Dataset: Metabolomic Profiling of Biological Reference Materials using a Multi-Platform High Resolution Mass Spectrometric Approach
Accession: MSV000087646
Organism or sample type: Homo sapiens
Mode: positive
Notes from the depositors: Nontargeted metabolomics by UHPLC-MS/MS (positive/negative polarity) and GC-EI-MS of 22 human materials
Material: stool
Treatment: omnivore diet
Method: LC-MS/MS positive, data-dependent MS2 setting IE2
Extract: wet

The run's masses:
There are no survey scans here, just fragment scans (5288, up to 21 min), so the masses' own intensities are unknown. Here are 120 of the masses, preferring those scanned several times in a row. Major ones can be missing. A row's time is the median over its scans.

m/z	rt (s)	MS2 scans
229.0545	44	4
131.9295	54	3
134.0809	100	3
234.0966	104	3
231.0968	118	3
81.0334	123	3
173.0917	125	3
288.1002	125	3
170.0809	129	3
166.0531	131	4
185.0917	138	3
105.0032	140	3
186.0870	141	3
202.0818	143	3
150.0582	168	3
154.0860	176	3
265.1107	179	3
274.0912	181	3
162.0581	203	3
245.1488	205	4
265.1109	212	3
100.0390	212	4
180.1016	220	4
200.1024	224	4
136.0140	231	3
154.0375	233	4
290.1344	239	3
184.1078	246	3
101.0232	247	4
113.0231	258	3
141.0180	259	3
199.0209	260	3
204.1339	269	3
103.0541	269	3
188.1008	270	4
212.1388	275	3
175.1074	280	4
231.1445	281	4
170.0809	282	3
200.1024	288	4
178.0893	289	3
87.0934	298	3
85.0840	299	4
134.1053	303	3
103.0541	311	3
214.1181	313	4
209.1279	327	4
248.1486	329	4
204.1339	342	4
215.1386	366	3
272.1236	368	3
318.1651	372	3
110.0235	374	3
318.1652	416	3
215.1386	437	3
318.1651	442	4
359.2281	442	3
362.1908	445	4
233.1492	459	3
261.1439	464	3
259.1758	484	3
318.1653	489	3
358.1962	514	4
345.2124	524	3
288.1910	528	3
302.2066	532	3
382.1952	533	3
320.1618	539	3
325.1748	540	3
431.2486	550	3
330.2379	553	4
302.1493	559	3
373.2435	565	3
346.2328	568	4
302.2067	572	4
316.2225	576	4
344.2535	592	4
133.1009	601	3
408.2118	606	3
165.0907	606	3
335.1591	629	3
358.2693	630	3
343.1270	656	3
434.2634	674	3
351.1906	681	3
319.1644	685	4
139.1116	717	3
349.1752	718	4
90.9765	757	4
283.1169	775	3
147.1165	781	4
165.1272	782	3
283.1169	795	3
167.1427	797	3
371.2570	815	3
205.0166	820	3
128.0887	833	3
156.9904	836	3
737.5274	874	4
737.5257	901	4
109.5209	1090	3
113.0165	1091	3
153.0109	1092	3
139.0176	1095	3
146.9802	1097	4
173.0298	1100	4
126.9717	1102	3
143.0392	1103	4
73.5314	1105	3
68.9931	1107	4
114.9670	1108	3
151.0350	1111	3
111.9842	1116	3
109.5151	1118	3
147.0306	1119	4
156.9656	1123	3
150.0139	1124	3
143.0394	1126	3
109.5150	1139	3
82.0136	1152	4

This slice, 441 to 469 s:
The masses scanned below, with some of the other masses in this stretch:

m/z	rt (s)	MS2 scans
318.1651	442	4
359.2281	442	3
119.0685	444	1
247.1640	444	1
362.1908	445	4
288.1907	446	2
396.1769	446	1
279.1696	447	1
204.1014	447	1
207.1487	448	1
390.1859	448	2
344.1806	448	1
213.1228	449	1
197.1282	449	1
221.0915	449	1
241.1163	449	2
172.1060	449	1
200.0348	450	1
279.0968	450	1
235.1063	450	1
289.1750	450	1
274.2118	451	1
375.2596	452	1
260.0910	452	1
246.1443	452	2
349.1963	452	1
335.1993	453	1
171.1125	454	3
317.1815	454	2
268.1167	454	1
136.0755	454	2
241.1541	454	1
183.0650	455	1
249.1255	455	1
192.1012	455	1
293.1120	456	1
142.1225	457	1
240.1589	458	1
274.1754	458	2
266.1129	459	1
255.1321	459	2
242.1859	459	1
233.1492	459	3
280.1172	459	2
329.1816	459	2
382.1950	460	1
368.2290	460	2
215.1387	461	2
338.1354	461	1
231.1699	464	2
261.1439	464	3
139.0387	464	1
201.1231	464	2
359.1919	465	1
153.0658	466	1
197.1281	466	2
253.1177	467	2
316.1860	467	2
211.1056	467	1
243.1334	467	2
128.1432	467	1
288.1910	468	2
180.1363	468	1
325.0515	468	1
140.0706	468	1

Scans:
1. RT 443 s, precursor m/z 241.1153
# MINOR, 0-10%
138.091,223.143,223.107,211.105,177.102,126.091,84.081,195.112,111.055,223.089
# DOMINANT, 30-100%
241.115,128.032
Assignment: Likely formula C9H18N2O4 ([M+Na]+, ion C9H18N2NaO4+). Estimated probability 0.95. Likely class: Carboxylic acids and derivatives.
Peak assignments:
241.115 precursor
211.105 C8H16N2NaO3+ (CH2O lost)
138.091 C8H12NO+
128.032 C3H7NNaO3+
126.091 C7H12NO+
Possible structures for C9H18N2O4 [M+Na]+ (probability):
Serylleucine, CC(C)CC(NC(=O)C(N)CO)C(=O)O: 4%
Ser-Ile, CCC(C)C(NC(=O)C(N)CO)C(=O)O: 3%
CCC(C)C(N)C(=O)OC(=O)C(N)CO: 3%
other: 90%

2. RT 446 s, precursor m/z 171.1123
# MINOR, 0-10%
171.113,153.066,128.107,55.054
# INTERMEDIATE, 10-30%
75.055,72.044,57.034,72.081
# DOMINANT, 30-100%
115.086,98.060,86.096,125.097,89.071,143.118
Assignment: The ion is C8H15N2O2+. May be an in-source fragment. Estimated probability 1.00.
Peak assignments:
171.113 precursor
143.118 C7H15N2O+ (CO lost)
128.107 C7H14NO+ (HNCO lost)
115.086 C5H11N2O+ (C3H4O lost)
98.060 C5H8NO+ (C3H7NO lost)
89.071 C3H9N2O+ (C5H6O lost)
86.096 C5H12N+ (C3H3NO2 lost)
75.055 C2H7N2O+ (C6H8O lost)
72.081 C4H10N+ (C4H5NO2 lost)
72.044 C3H6NO+ (C5H9NO lost)
57.034 C3H5O+
55.054 C4H7+

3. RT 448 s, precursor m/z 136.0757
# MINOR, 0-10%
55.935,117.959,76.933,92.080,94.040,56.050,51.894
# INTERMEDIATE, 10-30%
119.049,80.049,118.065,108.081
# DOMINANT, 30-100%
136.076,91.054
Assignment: The ion is C8H10NO+. Estimated probability 1.00.
Peak assignments:
136.076 precursor
119.049 C8H7O+ (NH3 lost)
118.065 C8H8N+ (H2O lost)
108.081 C7H10N+ (CO lost)
91.054 C7H7+ (CH3NO lost)
80.049 C5H6N+ (C3H4O lost)
56.050 C3H6N+ (C5H4O lost)

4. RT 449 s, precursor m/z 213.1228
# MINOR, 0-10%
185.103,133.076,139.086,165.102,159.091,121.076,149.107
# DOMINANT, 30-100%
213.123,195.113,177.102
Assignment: Likely formula C10H16N2O3 ([M+H]+, ion C10H17N2O3+). Estimated probability 0.99. Likely class: Diazines.
Peak assignments:
213.123 precursor
195.113 C10H15N2O2+ (H2O lost)
177.102 C10H13N2O+ (2 H2O lost)
Possible structures for C10H16N2O3 [M+H]+ (probability):
OCCc1cnc(CCO)c(CCO)n1 (in silico): 15%
CC(O)c1nc(CCO)cnc1CCO (in silico): 3%
other: 82%

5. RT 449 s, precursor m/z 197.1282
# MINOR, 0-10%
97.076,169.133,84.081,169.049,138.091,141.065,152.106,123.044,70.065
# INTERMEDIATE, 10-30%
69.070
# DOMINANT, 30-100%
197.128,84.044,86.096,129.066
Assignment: The ion is C10H17N2O2+. Estimated probability 1.00. Likely class: Carboxylic acids and derivatives. May be an in-source fragment.
Peak assignments:
197.128 precursor
169.133 C9H17N2O+ (CO lost)
141.065 C6H9N2O2+ (C4H8 lost)
138.091 C8H12NO+ (C2H5NO lost)
129.066 C5H9N2O2+ (C5H8 lost)
97.076 C5H9N2+
86.096 C5H12N+
84.081 C5H10N+
84.044 C4H6NO+
69.070 C5H9+

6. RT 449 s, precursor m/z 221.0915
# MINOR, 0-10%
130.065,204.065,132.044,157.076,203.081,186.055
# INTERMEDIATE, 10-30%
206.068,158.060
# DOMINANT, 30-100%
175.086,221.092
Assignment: Likely formula C11H12N2O3 ([M+H]+, ion C11H13N2O3+). Estimated probability 0.95.
Peak assignments:
221.092 precursor
206.068 C10H10N2O3+•
175.086 C10H11N2O+ (CH2O2 lost)
158.060 C10H8NO+ (CH5NO2 lost)
130.065 C9H8N+ (C2H5NO3 lost)
Possible structures for C11H12N2O3 [M+H]+ (probability):
Oxindolylalanine, NC(CC1C(=O)Nc2ccccc21)C(=O)O: 58%
O=C(O)C1CC2c3ccccc3NOC2N1: 4%
2-(3-amino-2-oxo-3,4-dihydro-1H-quinolin-4-yl)acetic acid, NC1C(=O)Nc2ccccc2C1CC(=O)O: 4%
O=C(O)C1CC2(O)c3ccccc3NC2N1: 3%
other: 31%

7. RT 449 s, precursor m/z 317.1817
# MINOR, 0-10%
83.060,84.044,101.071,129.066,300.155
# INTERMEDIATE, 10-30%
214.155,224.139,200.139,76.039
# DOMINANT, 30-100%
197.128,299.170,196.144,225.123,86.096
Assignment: The ion is C13H25N4O5+. Estimated probability 1.00. Likely class: Polypeptides.
Peak assignments:
300.155 C13H22N3O5+ (NH3 lost)
299.170 C13H23N4O4+ (H2O lost)
225.123 C11H17N2O3+ (C2H8N2O2 lost)
224.139 C11H18N3O2+ (C2H7NO3 lost)
214.155 C10H20N3O2+
200.139 C9H18N3O2+
197.128 C10H17N2O2+
196.144 C10H18N3O+
129.066 C5H9N2O2+
101.071 C4H9N2O+
86.096 C5H12N+
84.044 C4H6NO+
83.060 C4H7N2+
76.039 C2H6NO2+

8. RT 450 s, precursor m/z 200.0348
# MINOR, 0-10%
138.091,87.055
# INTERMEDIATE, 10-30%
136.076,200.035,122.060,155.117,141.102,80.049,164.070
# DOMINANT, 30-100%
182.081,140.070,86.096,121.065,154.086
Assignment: Low-mass fragments fit 122.060 C7H8NO+, 121.065 C8H9O+. No formula scored well. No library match.

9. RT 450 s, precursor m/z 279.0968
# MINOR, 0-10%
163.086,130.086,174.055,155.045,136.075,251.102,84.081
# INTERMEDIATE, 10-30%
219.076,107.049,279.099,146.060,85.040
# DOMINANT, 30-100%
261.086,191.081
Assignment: Likely formula C13H14N2O5 ([M+H]+, ion C13H15N2O5+). Estimated probability 0.99. Likely class: Carboxylic acids and derivatives.
Peak assignments:
279.099 precursor
261.086 C13H13N2O4+ (H2O lost)
219.076 C11H11N2O3+ (C2H4O2 lost)
191.081 C10H11N2O2+ (C3H4O3 lost)
163.086 C9H11N2O+
146.060 C9H8NO+
107.049 C7H7O+
85.040 C3H5N2O+
Possible structures for C13H14N2O5 [M+H]+ (probability):
O=C(O)CC1NC(=O)C(Cc2ccc(O)cc2)NC1=O (in silico): 19%
other: 81%

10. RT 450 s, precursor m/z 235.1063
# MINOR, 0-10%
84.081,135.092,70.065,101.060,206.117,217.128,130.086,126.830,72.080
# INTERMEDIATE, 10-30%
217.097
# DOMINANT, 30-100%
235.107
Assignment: Best ion formula, uncertain: C12H15N2O3+. This scan alone may not settle the call. Estimated probability 0.76.
Peak assignments:
235.107 precursor
217.097 C12H13N2O2+ (H2O lost)
135.092 C8H11N2+
130.086 C6H12NO2+
101.060 C5H9O2+
84.081 C5H10N+
72.080 C4H10N+
70.065 C4H8N+

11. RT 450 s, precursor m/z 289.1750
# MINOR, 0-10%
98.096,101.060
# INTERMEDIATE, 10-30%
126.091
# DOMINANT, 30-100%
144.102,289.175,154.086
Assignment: Best ion formula, uncertain: C13H25N2O5+. Estimated probability 0.51.
Peak assignments:
289.175 precursor
154.086 C8H12NO2+
144.102 C7H14NO2+
126.091 C7H12NO+

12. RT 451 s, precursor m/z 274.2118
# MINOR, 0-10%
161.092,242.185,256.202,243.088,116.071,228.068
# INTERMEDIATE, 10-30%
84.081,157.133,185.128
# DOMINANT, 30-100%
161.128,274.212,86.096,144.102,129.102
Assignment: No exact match. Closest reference: isoleucyl-lysine, CCC(C)C(N)C(=O)NC(CCCCN)C(=O)O ([M+H]+ 260.1969), shifted by +14.0157 (+CH2). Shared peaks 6, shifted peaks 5. Ion C13H28N3O3+, neutral C13H27N3O3. The scaffold is a hypothesis.
Peak assignments:
274.212 precursor
256.202 C13H26N3O2+ (H2O lost)
242.185 C12H24N3O2+ (CH4O lost)
161.128 C7H17N2O2+
157.133 C8H17N2O+
144.102 C7H14NO2+
129.102 C6H13N2O+
116.071 C5H10NO2+
86.096 C5H12N+
84.081 C5H10N+

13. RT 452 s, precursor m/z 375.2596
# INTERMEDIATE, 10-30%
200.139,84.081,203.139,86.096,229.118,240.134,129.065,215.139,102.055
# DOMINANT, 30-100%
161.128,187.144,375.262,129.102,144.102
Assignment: Likely formula C17H34N4O5 ([M+H]+, ion C17H35N4O5+). Estimated probability 0.95. Likely class: Polypeptides.
Peak assignments:
375.262 precursor
240.134 C13H20O4+•
229.118 C10H17N2O4+
215.139 C10H19N2O3+
203.139 C9H19N2O3+
200.139 C9H18N3O2+
187.144 C9H19N2O2+
161.128 C7H17N2O2+
144.102 C7H14NO2+
129.102 C6H13N2O+
129.065 C5H9N2O2+
102.055 C4H8NO2+
86.096 C5H12N+
84.081 C5H10N+

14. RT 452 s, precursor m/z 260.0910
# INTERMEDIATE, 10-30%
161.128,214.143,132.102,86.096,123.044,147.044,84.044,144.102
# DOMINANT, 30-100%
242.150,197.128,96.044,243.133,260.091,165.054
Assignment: Best ion formula, uncertain: C14H14NO4+. This spectrum alone may not be enough to confirm it. Some main peaks are unassigned, so the spectrum may be mixed.

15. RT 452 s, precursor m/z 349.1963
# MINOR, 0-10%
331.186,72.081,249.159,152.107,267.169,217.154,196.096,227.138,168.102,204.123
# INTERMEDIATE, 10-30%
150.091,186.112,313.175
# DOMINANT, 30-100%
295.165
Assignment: Likely formula C15H28N2O7 ([M+H]+, ion C15H29N2O7+). Estimated probability 0.90. Likely class: Carboxylic acids and derivatives.
Peak assignments:
331.186 C15H27N2O6+ (H2O lost)
313.175 C15H25N2O5+ (2 H2O lost)
295.165 C15H23N2O4+ (3 H2O lost)
267.169 C14H23N2O3+
249.159 C14H21N2O2+
217.154 C10H21N2O3+
186.112 C9H16NO3+
152.107 C9H14NO+
150.091 C9H12NO+
72.081 C4H10N+

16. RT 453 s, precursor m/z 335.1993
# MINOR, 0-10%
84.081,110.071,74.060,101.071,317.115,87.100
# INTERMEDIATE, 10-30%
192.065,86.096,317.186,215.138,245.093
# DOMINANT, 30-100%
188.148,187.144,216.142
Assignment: Low-mass fragments fit 110.071 C5H8N3+, 101.071 C4H9N2O+, 86.096 C5H12N+, 84.081 C5H10N+, 74.060 C3H8NO+. Often a marker: 86.096 (leucine or isoleucine immonium); isomers are possible. No formula scored well. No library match.

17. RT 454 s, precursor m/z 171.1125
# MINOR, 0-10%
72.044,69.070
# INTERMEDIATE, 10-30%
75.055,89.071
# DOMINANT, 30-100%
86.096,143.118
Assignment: The ion is C8H15N2O2+. Estimated probability 1.00.
Peak assignments:
143.118 C7H15N2O+ (CO lost)
89.071 C3H9N2O+ (C5H6O lost)
86.096 C5H12N+ (C3H3NO2 lost)
75.055 C2H7N2O+ (C6H8O lost)
72.044 C3H6NO+ (C5H9NO lost)
69.070 C5H9+

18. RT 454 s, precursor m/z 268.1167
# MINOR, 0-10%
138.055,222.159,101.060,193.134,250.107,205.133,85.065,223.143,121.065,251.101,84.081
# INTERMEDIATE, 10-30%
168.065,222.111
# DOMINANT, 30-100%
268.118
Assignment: Best ion formula, uncertain: C13H18NO5+. This scan alone may not settle the call. Estimated probability 0.82.
Peak assignments:
268.118 precursor
250.107 C13H16NO4+ (H2O lost)
168.065 C8H10NO3+
138.055 C7H8NO2+
121.065 C8H9O+
101.060 C5H9O2+
85.065 C5H9O+
84.081 C5H10N+

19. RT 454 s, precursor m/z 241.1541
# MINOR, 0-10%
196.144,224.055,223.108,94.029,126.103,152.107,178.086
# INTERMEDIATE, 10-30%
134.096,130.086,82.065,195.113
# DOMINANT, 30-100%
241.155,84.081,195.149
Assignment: The ion is C12H21N2O3+. Estimated probability 0.99. Likely class: Carboxylic acids and derivatives.
Peak assignments:
241.155 precursor
195.149 C11H19N2O+ (CH2O2 lost)
195.113 C10H15N2O2+ (C2H6O lost)
178.086 C10H12NO2+
152.107 C9H14NO+ (C3H7NO2 lost)
134.096 C9H12N+
130.086 C6H12NO2+
94.029 C5H4NO+
84.081 C5H10N+
82.065 C5H8N+

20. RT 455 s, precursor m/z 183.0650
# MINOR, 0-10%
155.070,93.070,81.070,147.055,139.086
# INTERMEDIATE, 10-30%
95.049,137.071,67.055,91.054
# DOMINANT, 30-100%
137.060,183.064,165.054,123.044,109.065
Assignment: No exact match. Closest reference: 3,4-dihydroxyphenylglycol, OCC(O)c1ccc(O)c(O)c1 ([M+H-H2O]+ 153.0546), shifted by +30.0106 (+CH2O). 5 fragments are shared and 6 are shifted. That gives C9H11O4+. Treat the relationship as a lead only.
Peak assignments:
183.064 precursor
165.054 C9H9O3+ (H2O lost)
155.070 C8H11O3+ (CO lost)
137.060 C8H9O2+ (CH2O2 lost)
123.044 C7H7O2+ (C2H4O2 lost)
109.065 C7H9O+ (C2H2O3 lost)
95.049 C6H7O+ (C3H4O3 lost)
93.070 C7H9+ (C2H2O4 lost)
81.070 C6H9+

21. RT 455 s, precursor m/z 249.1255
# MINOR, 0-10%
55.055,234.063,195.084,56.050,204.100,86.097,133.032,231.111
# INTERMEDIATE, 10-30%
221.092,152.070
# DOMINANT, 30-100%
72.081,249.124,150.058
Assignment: Best ion formula, uncertain: C13H17N2O3+. Estimated probability 0.68.
Peak assignments:
249.124 precursor
221.092 C11H13N2O3+ (C2H4 lost)
152.070 C8H10NO2+ (C5H7NO lost)
72.081 C4H10N+
55.055 C4H7+

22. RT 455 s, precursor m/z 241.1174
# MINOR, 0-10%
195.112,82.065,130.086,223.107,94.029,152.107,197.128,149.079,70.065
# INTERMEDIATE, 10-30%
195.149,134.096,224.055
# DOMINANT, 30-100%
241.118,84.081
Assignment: Likely formula C11H16N2O4 ([M+H]+, ion C11H17N2O4+). Estimated probability 0.76. Likely class: Carboxylic acids and derivatives.
Peak assignments:
241.118 precursor
223.107 C11H15N2O3+ (H2O lost)
197.128 C10H17N2O2+ (CO2 lost)
195.112 C10H15N2O2+ (CH2O2 lost)
152.107 C9H14NO+ (C2H3NO3 lost)
134.096 C9H12N+
130.086 C6H12NO2+
94.029 C5H4NO+
84.081 C5H10N+
82.065 C5H8N+
70.065 C4H8N+

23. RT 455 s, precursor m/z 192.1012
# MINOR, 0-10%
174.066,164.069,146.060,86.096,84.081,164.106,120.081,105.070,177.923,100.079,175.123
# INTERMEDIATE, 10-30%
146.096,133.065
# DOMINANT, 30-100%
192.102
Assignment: The ion is C11H14NO2+. Estimated probability 0.95.
Peak assignments:
192.102 precursor
164.106 C10H14NO+ (CO lost)
164.069 C9H10NO2+ (C2H4 lost)
146.096 C10H12N+ (CH2O2 lost)
146.060 C9H8NO+ (C2H6O lost)
133.065 C9H9O+ (C2H5NO lost)
120.081 C8H10N+ (C3H4O2 lost)
105.070 C8H9+ (C3H5NO2 lost)
84.081 C5H10N+

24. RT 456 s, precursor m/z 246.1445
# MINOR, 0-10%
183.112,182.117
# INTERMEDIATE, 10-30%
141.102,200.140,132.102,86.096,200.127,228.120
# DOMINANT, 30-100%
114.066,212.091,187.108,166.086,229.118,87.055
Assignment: Likely formula C10H19N3O4 ([M+H]+, ion C10H20N3O4+). Estimated probability 0.98. Likely class: Carboxylic acids and derivatives.
Peak assignments:
229.118 C10H17N2O4+ (NH3 lost)
200.140 C9H18N3O2+ (CH2O2 lost)
187.108 C8H15N2O3+ (C2H5NO lost)
183.112 C9H15N2O2+ (CH5NO2 lost)
166.086 C9H12NO2+
141.102 C7H13N2O+
132.102 C6H14NO2+
114.066 C4H8N3O+
87.055 C3H7N2O+
86.096 C5H12N+

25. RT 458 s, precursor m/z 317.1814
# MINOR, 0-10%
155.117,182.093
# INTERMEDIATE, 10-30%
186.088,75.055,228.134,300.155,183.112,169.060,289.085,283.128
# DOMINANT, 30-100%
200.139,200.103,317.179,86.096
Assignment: Likely formula C13H24N4O5 ([M+H]+, ion C13H25N4O5+). Estimated probability 0.98.
Peak assignments:
317.179 precursor
300.155 C13H22N3O5+ (NH3 lost)
228.134 C10H18N3O3+ (C3H7NO2 lost)
200.139 C9H18N3O2+
200.103 C8H14N3O3+
186.088 C7H12N3O3+
183.112 C9H15N2O2+
182.093 C8H12N3O2+
169.060 C7H9N2O3+
155.117 C8H15N2O+
86.096 C5H12N+
75.055 C2H7N2O+

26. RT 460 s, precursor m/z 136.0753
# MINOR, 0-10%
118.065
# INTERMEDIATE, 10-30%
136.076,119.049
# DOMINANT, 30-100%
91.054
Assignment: The ion is C8H10NO+. Estimated probability 1.00.
Peak assignments:
136.076 precursor
119.049 C8H7O+ (NH3 lost)
91.054 C7H7+ (CH3NO lost)

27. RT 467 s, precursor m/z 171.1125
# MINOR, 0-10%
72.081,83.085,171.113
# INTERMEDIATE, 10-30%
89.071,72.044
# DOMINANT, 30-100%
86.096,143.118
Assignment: The ion is C8H15N2O2+. Estimated probability 1.00.
Peak assignments:
171.113 precursor
143.118 C7H15N2O+ (CO lost)
89.071 C3H9N2O+ (C5H6O lost)
86.096 C5H12N+ (C3H3NO2 lost)
72.081 C4H10N+ (C4H5NO2 lost)
72.044 C3H6NO+ (C5H9NO lost)

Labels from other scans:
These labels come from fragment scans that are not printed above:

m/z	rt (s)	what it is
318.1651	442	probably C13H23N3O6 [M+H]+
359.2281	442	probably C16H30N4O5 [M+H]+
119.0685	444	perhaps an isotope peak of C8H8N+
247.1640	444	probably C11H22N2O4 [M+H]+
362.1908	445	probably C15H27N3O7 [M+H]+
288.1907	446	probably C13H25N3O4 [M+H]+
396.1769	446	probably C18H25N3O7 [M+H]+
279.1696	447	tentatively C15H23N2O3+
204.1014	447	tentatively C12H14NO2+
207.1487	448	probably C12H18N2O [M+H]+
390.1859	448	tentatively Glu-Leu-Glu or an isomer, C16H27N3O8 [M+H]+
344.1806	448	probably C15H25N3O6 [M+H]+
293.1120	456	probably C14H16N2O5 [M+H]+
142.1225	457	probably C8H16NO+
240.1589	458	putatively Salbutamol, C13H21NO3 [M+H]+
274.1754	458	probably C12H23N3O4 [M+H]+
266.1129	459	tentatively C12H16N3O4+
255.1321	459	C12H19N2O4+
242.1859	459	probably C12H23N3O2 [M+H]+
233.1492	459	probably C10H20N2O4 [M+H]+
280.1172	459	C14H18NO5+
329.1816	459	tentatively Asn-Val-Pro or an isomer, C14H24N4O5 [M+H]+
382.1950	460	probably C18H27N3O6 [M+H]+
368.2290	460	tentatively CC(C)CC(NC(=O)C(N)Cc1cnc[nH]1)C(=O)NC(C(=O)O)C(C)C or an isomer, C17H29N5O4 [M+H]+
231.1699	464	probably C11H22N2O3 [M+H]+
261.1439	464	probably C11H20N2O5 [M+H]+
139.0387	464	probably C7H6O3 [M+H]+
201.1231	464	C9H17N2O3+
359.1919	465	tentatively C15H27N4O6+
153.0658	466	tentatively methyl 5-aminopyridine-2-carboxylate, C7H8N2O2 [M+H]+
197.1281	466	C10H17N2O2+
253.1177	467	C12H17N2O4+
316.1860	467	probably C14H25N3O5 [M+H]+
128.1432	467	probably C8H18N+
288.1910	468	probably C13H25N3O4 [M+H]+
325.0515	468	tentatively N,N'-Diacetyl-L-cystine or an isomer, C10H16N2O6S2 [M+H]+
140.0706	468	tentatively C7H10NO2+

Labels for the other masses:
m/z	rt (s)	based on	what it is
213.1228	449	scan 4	probably C10H16N2O3 [M+H]+
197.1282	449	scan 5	C10H17N2O2+
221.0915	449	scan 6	probably C11H12N2O3 [M+H]+
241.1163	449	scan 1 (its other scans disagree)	probably C9H18N2O4 [M+Na]+
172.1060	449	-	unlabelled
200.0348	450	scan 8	unlabelled
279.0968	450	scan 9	probably C13H14N2O5 [M+H]+
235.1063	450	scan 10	tentatively C12H15N2O3+
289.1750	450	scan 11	tentatively C13H25N2O5+
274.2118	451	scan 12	probably C13H27N3O3 [M+H]+
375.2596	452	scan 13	probably C17H34N4O5 [M+H]+
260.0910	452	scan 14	tentatively C14H14NO4+ (the spectrum may be mixed)
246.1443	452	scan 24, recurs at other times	probably C10H19N3O4 [M+H]+ (perhaps background, or a peak's tail)
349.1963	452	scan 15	probably C15H28N2O7 [M+H]+
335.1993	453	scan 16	unlabelled
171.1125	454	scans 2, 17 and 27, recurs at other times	C8H15N2O2+ (perhaps background, or a peak's tail)
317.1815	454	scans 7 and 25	probably C13H24N4O5 [M+H]+
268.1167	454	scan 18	tentatively C13H18NO5+
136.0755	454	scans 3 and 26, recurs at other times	C8H10NO+ (perhaps background, or a peak's tail)
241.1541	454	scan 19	C12H21N2O3+
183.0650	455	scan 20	C9H11O4+
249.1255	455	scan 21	tentatively C13H17N2O3+
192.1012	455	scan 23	C11H14NO2+
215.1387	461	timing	probably [M+H-H2O]+ of the molecule that gives 233.1492 (C10H20N2O4)
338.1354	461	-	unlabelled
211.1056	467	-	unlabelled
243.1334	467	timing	probably [M+H-H2O]+ of the molecule that gives 261.1439 (C11H20N2O5)
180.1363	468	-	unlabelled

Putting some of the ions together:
- At 459 s, 2 masses probably come from one molecule, C10H20N2O4: 233.1492 [M+H]+ and 215.1387 [M+H-H2O]+.
- At 464 s, 2 masses probably come from one molecule, C11H20N2O5: 261.1439 [M+H]+ and 243.1334 [M+H-H2O]+.